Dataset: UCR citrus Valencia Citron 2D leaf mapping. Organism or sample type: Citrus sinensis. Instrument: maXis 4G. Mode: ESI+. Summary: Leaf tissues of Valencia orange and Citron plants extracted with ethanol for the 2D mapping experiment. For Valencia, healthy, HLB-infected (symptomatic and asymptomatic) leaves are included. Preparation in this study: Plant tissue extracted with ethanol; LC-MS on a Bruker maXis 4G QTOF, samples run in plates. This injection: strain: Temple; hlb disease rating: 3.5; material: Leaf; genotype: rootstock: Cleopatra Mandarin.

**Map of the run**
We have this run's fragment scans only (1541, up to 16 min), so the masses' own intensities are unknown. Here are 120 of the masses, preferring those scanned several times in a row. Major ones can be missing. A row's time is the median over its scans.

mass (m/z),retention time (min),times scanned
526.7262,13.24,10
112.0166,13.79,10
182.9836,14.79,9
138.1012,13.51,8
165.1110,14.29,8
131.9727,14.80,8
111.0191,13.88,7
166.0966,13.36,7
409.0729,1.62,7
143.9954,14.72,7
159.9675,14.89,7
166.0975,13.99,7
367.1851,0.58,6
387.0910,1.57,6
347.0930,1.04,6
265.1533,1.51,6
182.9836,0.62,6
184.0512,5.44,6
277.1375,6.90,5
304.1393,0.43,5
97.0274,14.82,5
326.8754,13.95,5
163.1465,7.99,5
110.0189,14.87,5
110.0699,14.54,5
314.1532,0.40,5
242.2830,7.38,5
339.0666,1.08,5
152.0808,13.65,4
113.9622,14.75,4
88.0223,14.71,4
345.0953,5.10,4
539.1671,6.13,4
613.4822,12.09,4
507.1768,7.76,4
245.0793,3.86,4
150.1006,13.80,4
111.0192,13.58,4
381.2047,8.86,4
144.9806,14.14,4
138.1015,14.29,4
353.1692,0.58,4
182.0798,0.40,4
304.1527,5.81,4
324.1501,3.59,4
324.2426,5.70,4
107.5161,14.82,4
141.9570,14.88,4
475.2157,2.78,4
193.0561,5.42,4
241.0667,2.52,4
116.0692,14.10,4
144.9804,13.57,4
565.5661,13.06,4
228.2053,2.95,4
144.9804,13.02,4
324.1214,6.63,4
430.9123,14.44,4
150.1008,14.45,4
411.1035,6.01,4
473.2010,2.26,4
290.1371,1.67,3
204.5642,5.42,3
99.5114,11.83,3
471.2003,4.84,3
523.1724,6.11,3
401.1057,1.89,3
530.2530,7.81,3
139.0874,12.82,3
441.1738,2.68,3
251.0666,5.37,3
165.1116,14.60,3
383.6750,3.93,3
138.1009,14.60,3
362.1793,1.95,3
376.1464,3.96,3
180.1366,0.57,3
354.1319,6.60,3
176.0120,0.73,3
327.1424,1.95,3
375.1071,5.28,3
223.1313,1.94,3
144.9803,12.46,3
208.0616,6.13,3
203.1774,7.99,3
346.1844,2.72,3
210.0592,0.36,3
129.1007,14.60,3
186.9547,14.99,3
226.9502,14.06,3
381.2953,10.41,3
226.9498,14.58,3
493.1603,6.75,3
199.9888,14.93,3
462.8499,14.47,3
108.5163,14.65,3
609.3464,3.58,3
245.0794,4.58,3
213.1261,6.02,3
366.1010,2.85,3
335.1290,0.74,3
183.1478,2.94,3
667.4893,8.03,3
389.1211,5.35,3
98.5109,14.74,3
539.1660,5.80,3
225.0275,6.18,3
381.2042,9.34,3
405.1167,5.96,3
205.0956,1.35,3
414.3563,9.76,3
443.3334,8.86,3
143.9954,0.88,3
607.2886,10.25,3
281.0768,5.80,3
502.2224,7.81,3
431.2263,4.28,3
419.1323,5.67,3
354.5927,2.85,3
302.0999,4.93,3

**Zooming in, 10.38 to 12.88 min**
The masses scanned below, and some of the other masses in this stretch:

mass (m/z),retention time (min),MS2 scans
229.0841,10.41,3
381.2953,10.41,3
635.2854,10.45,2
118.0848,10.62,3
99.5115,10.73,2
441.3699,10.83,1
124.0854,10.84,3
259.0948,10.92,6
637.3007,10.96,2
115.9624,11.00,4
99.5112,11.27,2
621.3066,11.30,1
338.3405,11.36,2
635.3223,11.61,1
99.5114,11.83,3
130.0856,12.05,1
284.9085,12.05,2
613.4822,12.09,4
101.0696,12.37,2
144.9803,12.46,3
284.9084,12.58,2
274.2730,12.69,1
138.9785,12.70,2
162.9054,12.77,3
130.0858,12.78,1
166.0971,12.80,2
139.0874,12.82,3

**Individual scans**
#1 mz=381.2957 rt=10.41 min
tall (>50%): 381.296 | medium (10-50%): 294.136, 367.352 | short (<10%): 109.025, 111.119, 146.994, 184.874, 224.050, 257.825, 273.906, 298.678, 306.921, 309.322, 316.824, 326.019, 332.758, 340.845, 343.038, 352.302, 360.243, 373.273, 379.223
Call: Composition C21H42NaO4+; not identified further. Another ion of the same compound would help confirm this.

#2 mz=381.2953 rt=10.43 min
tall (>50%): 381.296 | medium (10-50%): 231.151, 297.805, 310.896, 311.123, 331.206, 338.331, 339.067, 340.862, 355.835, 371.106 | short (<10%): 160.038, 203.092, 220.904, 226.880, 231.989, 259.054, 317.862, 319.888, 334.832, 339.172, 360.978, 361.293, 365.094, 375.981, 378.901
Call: Ion formula probably C21H42NaO4+. Another ion of the same compound would help confirm this. Much of the strong signal is not assigned to this ion.

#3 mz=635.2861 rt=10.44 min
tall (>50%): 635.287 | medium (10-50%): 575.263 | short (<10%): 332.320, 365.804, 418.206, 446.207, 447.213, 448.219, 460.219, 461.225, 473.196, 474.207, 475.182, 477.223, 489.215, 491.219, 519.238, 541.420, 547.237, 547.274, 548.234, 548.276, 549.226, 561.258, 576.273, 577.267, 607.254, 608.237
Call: Likely formula C37H38N4O6 ([M+H]+, ion C37H39N4O6+). This scan alone may not settle the call.
Annotated peaks:
635.287 = C37H39N4O6+ (precursor)
607.254 = C35H35N4O6+ (loss of C2H4)
575.263 = C35H35N4O4+ (loss of C2H4O2)
547.274 = C34H35N4O3+ (loss of C3H4O3)
547.237 = C33H31N4O4+ (loss of C4H8O2)
519.238 = C32H31N4O3+
474.207 = C32H28NO3+

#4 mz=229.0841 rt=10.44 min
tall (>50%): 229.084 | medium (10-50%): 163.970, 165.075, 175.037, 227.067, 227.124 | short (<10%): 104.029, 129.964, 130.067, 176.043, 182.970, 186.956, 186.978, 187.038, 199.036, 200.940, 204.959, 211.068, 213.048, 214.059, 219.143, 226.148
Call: Composition C14H13O3+; not identified further. This scan alone may not settle the call.

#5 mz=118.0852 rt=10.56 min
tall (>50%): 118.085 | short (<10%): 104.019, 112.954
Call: Ion formula probably C5H12NO2+. This scan alone may not settle the call.

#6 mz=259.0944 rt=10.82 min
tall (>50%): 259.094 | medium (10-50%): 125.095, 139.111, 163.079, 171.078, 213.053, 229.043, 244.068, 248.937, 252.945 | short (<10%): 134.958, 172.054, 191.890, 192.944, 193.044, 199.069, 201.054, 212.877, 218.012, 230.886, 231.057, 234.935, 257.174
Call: Composition C15H15O4+; not identified further. This scan alone may not settle the call.

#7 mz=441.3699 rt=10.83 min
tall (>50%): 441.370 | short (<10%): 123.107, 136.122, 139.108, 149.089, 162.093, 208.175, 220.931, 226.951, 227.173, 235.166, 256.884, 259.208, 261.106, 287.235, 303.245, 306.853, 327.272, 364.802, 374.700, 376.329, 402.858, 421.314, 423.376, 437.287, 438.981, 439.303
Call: Ion formula probably C30H49O2+. This scan alone may not settle the call.

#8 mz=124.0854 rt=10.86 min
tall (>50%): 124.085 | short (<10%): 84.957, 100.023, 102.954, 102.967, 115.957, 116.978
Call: Likely inorganic or metal-containing ion. This scan alone may not settle the call.

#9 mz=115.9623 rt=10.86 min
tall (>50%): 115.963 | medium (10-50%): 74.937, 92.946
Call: Likely inorganic or metal-containing ion. This scan alone may not settle the call.

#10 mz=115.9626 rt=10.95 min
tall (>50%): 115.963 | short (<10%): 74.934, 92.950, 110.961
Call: Likely inorganic or metal-containing ion.

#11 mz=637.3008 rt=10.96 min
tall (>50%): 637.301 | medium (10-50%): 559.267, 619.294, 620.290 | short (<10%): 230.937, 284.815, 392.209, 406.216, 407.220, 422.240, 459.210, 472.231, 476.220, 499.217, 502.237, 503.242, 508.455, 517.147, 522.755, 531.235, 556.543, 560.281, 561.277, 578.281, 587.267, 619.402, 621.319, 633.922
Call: Ion formula probably C37H41N4O6+. This scan alone may not settle the call.
Annotated peaks:
637.301 = C37H41N4O6+ (precursor)
619.294 = C37H39N4O5+ (loss of H2O)
587.267 = C36H35N4O4+
561.277 = C36H37N2O4+ (loss of CH4N2O2)
559.267 = C35H35N4O3+ (loss of C2H6O3)

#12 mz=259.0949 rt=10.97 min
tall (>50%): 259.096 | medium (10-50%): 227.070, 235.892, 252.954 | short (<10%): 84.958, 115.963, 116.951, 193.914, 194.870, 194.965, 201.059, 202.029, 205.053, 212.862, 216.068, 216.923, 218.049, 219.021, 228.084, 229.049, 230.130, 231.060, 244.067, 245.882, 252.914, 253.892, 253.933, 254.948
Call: Composition C15H15O4+; not identified further. This scan alone may not settle the call.

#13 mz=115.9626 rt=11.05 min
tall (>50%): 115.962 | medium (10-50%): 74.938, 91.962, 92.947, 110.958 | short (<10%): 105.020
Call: Likely inorganic or metal-containing ion.

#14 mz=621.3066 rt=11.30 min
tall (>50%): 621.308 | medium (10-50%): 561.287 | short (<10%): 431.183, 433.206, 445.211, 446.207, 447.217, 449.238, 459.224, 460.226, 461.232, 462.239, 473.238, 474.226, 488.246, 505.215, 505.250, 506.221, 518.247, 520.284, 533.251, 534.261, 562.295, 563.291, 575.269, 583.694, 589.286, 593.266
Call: Ion formula probably C37H41N4O5+.
Annotated peaks:
621.308 = C37H41N4O5+ (precursor)
575.269 = C35H35N4O4+ (loss of C2H6O)
561.287 = C35H37N4O3+ (loss of C2H4O2)
534.261 = C35H36NO4+ (loss of C2H5N3O)
533.251 = C33H33N4O3+ (loss of C4H8O2)
506.221 = C35H28N3O+
505.250 = C33H33N2O3+
474.226 = C29H32NO5+
459.224 = C28H31N2O4+
445.211 = C27H29N2O4+
433.206 = C28H25N4O+
Chance of each structure for C37H40N4O5 [M+H]+:
C=Cc1c(C)c2cc3nc(c4c5[nH]c(cc6nc(cc1[nH]2)C(C)=C6CC)c(C)c5C(=C)C4(O)C(=O)OC)C(CCC(=O)OCC)C3: 0.31
none of these: 0.69

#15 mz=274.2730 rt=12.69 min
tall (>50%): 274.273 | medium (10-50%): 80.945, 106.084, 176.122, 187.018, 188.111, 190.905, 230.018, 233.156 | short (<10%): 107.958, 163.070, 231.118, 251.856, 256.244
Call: Ion formula probably C16H36NO2+. This scan alone may not settle the call.

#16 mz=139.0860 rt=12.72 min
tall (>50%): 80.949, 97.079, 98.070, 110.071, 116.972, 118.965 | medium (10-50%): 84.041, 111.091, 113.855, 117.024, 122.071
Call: Ion formula probably C7H11N2O+. This scan alone may not settle the call.

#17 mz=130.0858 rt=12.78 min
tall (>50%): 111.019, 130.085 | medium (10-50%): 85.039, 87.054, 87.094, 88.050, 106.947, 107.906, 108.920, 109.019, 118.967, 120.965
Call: Ion formula probably C6H12NO2+.

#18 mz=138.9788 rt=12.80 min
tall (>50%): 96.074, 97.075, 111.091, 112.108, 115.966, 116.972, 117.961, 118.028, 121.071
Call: Likely inorganic or metal-containing ion. This scan alone may not settle the call.

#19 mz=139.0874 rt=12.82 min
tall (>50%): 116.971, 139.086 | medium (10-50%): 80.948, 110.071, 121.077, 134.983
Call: Ion formula probably C7H11N2O+. This scan alone may not settle the call.

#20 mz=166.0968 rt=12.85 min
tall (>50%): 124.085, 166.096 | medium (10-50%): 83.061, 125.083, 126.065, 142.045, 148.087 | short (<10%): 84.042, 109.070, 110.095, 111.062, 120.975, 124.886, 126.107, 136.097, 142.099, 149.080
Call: Composition C8H12N3O+; not identified further. This scan alone may not settle the call.

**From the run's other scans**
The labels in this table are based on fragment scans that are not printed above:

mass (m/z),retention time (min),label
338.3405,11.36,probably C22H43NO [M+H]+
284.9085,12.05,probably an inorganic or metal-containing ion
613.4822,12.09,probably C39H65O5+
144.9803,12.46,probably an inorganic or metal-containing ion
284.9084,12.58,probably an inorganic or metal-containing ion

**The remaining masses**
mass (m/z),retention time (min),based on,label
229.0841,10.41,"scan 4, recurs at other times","probably C14H13O3+ (perhaps background, or a peak's tail)"
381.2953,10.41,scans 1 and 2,probably C21H42NaO4+
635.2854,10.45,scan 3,probably C37H38N4O6 [M+H]+
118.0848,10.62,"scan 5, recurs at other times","tentatively C5H12NO2+ (perhaps background, or a peak's tail)"
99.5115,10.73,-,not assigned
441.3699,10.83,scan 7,tentatively C30H49O2+
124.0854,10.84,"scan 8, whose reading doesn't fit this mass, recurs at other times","not assigned (perhaps background, or a peak's tail)"
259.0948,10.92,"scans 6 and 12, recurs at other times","probably C15H15O4+ (perhaps background, or a peak's tail)"
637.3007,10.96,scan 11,tentatively C37H41N4O6+
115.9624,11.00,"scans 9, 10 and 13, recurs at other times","probably an inorganic or metal-containing ion (perhaps background, or a peak's tail)"
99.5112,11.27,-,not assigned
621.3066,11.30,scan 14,tentatively C37H41N4O5+
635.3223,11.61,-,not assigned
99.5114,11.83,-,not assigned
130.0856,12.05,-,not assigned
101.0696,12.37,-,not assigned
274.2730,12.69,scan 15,tentatively C16H36NO2+
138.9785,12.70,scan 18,probably an inorganic or metal-containing ion
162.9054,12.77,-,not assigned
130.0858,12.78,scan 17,tentatively C6H12NO2+
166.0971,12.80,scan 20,probably C8H12N3O+
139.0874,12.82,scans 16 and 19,tentatively C7H11N2O+